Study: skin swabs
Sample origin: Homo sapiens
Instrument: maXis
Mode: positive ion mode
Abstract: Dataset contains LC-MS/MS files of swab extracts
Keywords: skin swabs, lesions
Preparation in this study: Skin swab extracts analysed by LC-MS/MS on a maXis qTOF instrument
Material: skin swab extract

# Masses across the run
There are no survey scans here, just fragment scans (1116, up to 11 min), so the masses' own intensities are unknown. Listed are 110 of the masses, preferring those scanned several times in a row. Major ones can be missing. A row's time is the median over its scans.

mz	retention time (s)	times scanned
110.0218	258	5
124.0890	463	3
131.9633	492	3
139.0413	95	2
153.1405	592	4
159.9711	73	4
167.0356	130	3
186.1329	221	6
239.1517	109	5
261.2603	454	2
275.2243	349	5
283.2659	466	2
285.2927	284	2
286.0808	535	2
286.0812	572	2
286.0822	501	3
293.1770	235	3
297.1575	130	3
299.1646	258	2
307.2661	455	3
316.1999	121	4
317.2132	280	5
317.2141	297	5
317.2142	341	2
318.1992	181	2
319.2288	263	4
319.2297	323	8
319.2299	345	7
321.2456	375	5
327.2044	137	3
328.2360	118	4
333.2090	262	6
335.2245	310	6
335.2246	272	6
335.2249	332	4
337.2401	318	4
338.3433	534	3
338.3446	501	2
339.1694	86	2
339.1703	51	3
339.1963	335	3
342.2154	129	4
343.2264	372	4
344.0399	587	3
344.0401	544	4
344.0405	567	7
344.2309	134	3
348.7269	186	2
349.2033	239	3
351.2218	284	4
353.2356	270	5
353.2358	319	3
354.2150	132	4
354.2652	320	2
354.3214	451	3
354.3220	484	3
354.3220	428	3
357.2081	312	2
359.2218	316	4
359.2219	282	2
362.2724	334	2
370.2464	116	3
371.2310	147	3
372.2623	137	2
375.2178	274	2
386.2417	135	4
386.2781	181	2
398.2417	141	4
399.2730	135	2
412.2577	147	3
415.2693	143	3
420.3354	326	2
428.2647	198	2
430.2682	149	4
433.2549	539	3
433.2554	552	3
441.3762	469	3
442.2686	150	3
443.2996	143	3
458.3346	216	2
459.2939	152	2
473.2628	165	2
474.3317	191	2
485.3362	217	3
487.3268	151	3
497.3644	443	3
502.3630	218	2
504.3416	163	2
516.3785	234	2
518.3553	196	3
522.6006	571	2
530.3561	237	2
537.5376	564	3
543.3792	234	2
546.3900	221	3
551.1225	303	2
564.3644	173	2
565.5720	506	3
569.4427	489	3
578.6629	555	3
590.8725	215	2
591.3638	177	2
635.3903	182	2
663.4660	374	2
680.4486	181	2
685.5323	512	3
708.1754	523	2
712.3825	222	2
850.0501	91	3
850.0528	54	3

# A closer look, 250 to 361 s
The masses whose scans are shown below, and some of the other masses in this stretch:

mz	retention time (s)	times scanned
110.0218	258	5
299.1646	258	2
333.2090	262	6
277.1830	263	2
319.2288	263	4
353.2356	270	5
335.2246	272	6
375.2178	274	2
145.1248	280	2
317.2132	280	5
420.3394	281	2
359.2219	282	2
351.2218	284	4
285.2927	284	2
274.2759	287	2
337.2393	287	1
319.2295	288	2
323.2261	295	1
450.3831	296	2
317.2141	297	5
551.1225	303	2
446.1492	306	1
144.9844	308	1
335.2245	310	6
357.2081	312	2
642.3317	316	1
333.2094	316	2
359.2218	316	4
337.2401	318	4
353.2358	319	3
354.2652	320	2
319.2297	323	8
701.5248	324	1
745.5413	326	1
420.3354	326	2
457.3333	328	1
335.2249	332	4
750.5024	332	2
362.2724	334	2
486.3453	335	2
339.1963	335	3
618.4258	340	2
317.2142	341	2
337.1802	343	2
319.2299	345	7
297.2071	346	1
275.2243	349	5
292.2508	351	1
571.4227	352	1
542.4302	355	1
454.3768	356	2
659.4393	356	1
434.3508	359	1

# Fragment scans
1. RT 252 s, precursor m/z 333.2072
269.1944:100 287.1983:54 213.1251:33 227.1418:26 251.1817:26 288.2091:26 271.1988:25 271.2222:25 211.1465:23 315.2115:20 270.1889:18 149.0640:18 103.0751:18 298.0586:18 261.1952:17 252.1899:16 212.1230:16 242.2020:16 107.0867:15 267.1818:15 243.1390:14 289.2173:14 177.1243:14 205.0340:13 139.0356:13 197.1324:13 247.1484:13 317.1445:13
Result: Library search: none. No confident formula. Precursor loses CO2 to 289.2173. Fragments with one fitting formula: 107.0867 C8H11+.

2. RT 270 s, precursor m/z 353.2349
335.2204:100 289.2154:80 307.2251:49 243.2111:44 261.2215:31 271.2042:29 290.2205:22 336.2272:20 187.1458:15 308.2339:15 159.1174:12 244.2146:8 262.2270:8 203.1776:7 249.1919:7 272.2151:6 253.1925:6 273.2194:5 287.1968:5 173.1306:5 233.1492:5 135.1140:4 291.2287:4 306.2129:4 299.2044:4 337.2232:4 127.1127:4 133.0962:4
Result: Ion formula probably C20H33O5+.
Assigned peaks: 335.2204 = C20H31O4+; 307.2251 = C19H31O3+; 291.2287 = C19H31O2+; 289.2154 = C19H29O2+; 287.1968 = C19H27O2+; 273.2194 = C19H29O+; 271.2042 = C19H27O+; 261.2215 = C18H29O+; 253.1925 = C19H25+; 243.2111 = C18H27+; 203.1776 = C15H23+; 187.1458 = C14H19+; 173.1306 = C13H17+; 159.1174 = C12H15+; 127.1127 = C8H15O+

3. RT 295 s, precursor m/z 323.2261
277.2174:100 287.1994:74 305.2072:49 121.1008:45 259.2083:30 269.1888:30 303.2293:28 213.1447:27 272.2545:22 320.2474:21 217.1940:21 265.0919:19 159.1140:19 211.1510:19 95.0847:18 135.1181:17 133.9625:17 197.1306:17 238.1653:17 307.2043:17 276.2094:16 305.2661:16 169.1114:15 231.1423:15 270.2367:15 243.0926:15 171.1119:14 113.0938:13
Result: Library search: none. No confident formula. Precursor loses CH2O2 + H2O to 259.2083. Fragments with one fitting formula: 135.1181 C10H15+.

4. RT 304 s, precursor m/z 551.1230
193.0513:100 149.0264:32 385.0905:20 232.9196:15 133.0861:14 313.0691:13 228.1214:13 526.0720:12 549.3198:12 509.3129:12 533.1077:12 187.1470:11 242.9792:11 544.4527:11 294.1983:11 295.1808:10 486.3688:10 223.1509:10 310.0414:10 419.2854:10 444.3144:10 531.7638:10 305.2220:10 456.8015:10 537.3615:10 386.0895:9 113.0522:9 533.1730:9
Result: Ion formula probably C28H23O12+. This scan alone may not settle the call.

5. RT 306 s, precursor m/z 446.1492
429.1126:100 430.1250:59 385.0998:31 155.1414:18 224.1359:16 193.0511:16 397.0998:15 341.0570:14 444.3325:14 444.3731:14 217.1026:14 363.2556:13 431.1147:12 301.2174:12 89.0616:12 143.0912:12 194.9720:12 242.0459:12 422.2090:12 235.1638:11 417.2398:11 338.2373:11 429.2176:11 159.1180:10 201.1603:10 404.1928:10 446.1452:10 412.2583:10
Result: Ion formula probably C22H24NO9+. This scan alone may not settle the call. Some main peaks are unassigned, so the spectrum may be mixed.

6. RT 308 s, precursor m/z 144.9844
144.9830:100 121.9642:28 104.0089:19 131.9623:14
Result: Reads as inorganic or metal-containing ion.

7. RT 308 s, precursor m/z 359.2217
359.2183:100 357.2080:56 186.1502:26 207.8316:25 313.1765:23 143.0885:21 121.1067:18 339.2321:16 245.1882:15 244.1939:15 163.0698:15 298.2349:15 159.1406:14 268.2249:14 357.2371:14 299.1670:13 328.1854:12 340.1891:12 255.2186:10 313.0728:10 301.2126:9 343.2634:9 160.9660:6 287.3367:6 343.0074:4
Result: Ion formula probably C20H32NaO4+. This scan alone may not settle the call. Some main peaks are unassigned, so the spectrum may be mixed.

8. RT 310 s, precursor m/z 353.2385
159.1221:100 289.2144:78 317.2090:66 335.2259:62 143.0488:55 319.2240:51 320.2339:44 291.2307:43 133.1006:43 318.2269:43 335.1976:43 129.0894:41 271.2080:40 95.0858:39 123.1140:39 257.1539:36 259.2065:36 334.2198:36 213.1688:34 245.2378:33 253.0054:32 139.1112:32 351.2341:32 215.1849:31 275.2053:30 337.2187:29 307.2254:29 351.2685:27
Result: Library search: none. No confident formula. Precursor loses H2O to 335.2259.

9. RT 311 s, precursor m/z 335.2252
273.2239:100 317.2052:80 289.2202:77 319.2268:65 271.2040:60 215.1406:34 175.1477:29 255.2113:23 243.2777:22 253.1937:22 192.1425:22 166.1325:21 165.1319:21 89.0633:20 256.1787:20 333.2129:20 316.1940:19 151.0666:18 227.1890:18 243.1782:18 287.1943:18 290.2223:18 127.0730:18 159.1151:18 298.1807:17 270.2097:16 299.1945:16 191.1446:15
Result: Ion formula C20H31O4+; adduct and structure open. This scan alone may not settle the call.

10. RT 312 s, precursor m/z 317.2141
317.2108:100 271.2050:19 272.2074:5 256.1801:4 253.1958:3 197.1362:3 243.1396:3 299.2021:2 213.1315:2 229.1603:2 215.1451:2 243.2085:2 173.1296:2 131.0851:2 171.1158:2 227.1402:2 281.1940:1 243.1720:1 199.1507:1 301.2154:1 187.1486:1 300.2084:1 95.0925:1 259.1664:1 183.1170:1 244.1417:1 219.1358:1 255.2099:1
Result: C20H29O3+; most likely C20H28O3 as [M+H]+. No structure assigned. This scan alone may not settle the call.
Assigned peaks: 317.2108 = C20H29O3+ precursor; 299.2021 = C20H27O2+; 271.2050 = C19H27O+; 259.1664 = C17H23O2+; 255.2099 = C19H27+; 253.1958 = C19H25+; 243.2085 = C18H27+; 243.1720 = C17H23O+; 243.1396 = C16H19O2+; 229.1603 = C16H21O+; 227.1402 = C16H19O+; 219.1358 = C14H19O2+; 215.1451 = C15H19O+; 187.1486 = C14H19+; 183.1170 = C14H15+; 171.1158 = C13H15+; 131.0851 = C10H11+

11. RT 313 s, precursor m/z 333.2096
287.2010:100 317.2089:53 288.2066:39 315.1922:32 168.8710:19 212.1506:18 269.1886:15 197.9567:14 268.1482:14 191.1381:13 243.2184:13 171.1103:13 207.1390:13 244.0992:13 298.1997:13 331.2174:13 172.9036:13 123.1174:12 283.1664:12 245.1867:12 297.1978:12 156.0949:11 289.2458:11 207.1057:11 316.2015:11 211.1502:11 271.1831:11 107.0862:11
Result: Ion formula probably C20H29O4+. This scan alone may not settle the call.
Assigned peaks: 315.1922 = C20H27O3+; 287.2010 = C19H27O2+; 283.1664 = C19H23O2+; 269.1886 = C19H25O+; 211.1502 = C16H19+; 207.1390 = C13H19O2+; 123.1174 = C9H15+; 107.0862 = C8H11+

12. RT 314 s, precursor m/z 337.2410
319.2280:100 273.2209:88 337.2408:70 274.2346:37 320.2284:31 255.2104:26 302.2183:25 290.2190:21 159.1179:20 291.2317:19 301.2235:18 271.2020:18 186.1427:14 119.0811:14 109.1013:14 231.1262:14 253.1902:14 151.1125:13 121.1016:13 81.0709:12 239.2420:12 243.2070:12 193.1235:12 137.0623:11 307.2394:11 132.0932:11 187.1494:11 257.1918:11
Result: C20H33O4+; most likely C20H32O4 as [M+H]+. No structure assigned. This scan alone may not settle the call.
Assigned peaks: 337.2408 = C20H33O4+ precursor; 319.2280 = C20H31O3+; 291.2317 = C19H31O2+; 273.2209 = C19H29O+; 257.1918 = C18H25O+; 255.2104 = C19H27+; 193.1235 = C12H17O2+; 187.1494 = C14H19+; 159.1179 = C12H15+; 151.1125 = C10H15O+; 121.1016 = C9H13+; 109.1013 = C8H13+; 81.0709 = C6H9+

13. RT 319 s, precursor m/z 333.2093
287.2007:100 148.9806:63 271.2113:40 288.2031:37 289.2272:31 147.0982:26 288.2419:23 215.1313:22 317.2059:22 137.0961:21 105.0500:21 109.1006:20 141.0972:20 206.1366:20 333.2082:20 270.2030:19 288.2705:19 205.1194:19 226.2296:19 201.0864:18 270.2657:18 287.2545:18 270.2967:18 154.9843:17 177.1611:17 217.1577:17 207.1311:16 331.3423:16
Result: Ion formula probably C20H29O4+. This scan alone may not settle the call. Some main peaks are unassigned, so the spectrum may be mixed.

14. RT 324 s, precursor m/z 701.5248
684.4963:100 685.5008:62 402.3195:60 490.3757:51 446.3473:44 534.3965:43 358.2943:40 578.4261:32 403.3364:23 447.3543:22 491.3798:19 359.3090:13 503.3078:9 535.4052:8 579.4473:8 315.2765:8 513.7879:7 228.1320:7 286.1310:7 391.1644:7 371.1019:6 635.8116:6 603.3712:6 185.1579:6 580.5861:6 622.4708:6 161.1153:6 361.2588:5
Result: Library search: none. Ranked ion formulas (unconfirmed): C45H69N2O4+ 0.16. Precursor loses NH3 to 684.4963.

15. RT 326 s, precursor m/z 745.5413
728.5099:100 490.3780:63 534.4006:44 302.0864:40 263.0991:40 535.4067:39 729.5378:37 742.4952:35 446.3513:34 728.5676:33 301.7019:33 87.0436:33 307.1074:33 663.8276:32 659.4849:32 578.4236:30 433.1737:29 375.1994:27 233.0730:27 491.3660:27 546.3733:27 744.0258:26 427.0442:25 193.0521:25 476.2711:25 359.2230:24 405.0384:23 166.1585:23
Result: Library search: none. No confident formula. Precursor loses NH3 to 728.5099. Fragments with one fitting formula: 87.0436 C4H7O2+.

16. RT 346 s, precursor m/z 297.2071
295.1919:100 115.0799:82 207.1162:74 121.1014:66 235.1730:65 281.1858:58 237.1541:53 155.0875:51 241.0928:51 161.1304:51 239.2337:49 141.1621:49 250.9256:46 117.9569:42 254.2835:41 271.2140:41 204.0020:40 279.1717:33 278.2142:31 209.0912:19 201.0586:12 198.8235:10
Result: Ion formula C15H30NaO4+; adduct and structure open. Another ion of the same compound would help confirm this. Some main peaks are unassigned, so the spectrum may be mixed.

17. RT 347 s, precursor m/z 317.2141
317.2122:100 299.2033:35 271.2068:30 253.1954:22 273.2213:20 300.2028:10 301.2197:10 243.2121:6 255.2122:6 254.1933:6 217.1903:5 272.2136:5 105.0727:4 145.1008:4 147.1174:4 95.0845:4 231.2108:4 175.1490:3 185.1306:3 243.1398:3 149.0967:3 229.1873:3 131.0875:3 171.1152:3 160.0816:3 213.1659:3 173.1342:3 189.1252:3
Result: Ion formula C20H29O3+; adduct and structure open.
Assigned peaks: 317.2122 = C20H29O3+ precursor; 299.2033 = C20H27O2+; 273.2213 = C19H29O+; 271.2068 = C19H27O+; 255.2122 = C19H27+; 253.1954 = C19H25+; 243.2121 = C18H27+; 243.1398 = C16H19O2+; 231.2108 = C17H27+; 213.1659 = C16H21+; 189.1252 = C13H17O+; 185.1306 = C14H17+; 175.1490 = C13H19+; 173.1342 = C13H17+; 171.1152 = C13H15+; 149.0967 = C10H13O+; 147.1174 = C11H15+; 145.1008 = C11H13+; 95.0845 = C7H11+

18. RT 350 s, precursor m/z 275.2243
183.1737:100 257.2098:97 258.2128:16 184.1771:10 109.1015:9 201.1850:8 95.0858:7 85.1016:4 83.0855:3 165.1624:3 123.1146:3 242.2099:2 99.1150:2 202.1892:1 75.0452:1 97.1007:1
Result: Lipid MG 12:0 (C15H30O4, [M+H]+); chains and positions are not fixed.
Assigned peaks: 257.2098 = C15H29O3+; 201.1850 = C12H25O2+; 183.1737 = C12H23O+; 109.1015 = C8H13+; 95.0858 = C7H11+

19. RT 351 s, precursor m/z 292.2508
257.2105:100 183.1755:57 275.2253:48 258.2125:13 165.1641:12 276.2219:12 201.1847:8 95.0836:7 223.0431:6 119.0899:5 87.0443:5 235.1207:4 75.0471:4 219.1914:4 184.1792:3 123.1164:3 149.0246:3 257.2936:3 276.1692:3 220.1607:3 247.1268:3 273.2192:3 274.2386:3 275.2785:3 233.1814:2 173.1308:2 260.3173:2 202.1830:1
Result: Comes out with scan 18, and the two masses fit one molecule, C15H30O4, as [M+H]+ there and [M+NH4]+ here. Likely the lipid MG 12:0 (C15H30O4, [M+NH4]+).
Assigned peaks: 257.2105 = C15H29O3+; 201.1847 = C12H25O2+; 183.1755 = C12H23O+; 165.1641 = C12H21+; 95.0836 = C7H11+; 87.0443 = C4H7O2+

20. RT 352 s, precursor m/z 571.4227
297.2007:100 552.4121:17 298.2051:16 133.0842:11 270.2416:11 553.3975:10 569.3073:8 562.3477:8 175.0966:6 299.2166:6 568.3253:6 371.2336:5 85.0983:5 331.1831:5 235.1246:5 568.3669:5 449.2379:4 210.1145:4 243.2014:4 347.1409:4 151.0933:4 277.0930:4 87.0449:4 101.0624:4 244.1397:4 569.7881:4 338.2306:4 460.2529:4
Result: Appears at about the same time as scan 18, and the two masses fit one molecule, C15H30O4, as [M+H]+ there and [2M+Na]+ here. Likely the lipid MG 12:0 (C15H30O4, [2M+Na]+). Another ion of the same compound would help confirm this.
Assigned peaks: 299.2166 = C15H32NaO4+; 297.2007 = C15H30NaO4+; 175.0966 = C8H15O4+; 87.0449 = C4H7O2+

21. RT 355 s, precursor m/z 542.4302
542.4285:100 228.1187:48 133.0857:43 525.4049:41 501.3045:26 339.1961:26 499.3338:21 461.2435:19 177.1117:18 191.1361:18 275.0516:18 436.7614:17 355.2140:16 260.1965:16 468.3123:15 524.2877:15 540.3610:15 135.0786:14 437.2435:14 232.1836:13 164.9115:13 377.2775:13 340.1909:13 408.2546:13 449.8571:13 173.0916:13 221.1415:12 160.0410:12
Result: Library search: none. No confident formula. Precursor loses NH3 to 525.4049.

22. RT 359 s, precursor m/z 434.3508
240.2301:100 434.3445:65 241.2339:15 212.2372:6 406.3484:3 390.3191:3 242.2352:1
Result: Ion formula probably C23H48NO6+.
Candidates for C23H47NO6 [M+H]+, with the chance of each: CCCCCCCCCCCCN(C=O)CCOCCOCCOCCOCCO (in silico): 0.20; not listed: 0.80
Assigned peaks: 434.3445 = C23H48NO6+ precursor; 240.2301 = C15H30NO+; 212.2372 = C14H30N+

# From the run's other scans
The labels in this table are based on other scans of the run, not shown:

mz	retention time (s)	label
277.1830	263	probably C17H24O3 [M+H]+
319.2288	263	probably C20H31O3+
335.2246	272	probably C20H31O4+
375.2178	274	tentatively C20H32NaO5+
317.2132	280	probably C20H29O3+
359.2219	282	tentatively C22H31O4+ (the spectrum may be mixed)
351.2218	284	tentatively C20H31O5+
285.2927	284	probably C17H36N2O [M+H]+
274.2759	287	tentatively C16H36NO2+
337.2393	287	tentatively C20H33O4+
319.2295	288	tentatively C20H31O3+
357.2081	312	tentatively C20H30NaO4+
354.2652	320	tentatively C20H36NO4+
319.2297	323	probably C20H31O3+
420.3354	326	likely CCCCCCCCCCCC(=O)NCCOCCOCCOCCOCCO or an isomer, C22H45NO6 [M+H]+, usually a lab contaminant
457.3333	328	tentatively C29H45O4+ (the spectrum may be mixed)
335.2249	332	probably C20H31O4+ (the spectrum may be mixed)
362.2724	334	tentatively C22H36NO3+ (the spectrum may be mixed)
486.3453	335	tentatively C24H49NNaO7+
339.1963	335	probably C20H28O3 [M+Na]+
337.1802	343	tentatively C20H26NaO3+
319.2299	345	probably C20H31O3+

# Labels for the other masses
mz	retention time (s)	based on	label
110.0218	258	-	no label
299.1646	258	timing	probably [M+Na]+ of the molecule that gives 277.1830 (C17H24O3)
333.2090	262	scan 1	no label
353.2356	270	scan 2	tentatively C20H33O5+
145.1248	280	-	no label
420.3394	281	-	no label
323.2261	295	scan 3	no label
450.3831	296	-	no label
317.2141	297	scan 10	probably C20H28O3 [M+H]+
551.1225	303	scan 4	tentatively C28H23O12+
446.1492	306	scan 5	tentatively C22H24NO9+ (the spectrum may be mixed)
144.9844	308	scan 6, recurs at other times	probably an inorganic or metal-containing ion (perhaps background, or a peak's tail)
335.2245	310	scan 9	probably C20H31O4+
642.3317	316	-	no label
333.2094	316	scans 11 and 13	tentatively C20H29O4+
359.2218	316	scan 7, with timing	probably [M+Na]+ of the molecule that gives 337.2401 (C20H32O4)
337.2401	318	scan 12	probably C20H32O4 [M+H]+
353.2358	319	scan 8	no label
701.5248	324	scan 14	no label
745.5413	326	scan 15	no label
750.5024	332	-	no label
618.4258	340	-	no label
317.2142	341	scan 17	C20H29O3+
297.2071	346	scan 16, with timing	probably [M+Na]+ of the molecule that gives 275.2243 (MG 12:0)
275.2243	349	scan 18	MG 12:0, C15H30O4 [M+H]+
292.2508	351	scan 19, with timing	probably [M+NH4]+ of the molecule that gives 275.2243 (MG 12:0)
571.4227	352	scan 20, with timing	probably [2M+Na]+ of the molecule that gives 275.2243 (MG 12:0)
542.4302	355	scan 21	no label
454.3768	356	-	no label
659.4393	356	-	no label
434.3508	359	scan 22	tentatively C23H48NO6+

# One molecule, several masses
- At 263 s, 2 masses probably come from one molecule, C17H24O3: 277.1830 [M+H]+ and 299.1646 [M+Na]+.
- At 318 s, 2 masses probably come from one molecule, C20H32O4: 337.2401 [M+H]+ and 359.2218 [M+Na]+.
- At 349 s, 4 masses probably come from one molecule, MG 12:0 (C15H30O4): 275.2243 [M+H]+, 297.2071 [M+Na]+, 292.2508 [M+NH4]+ and 571.4227 [2M+Na]+.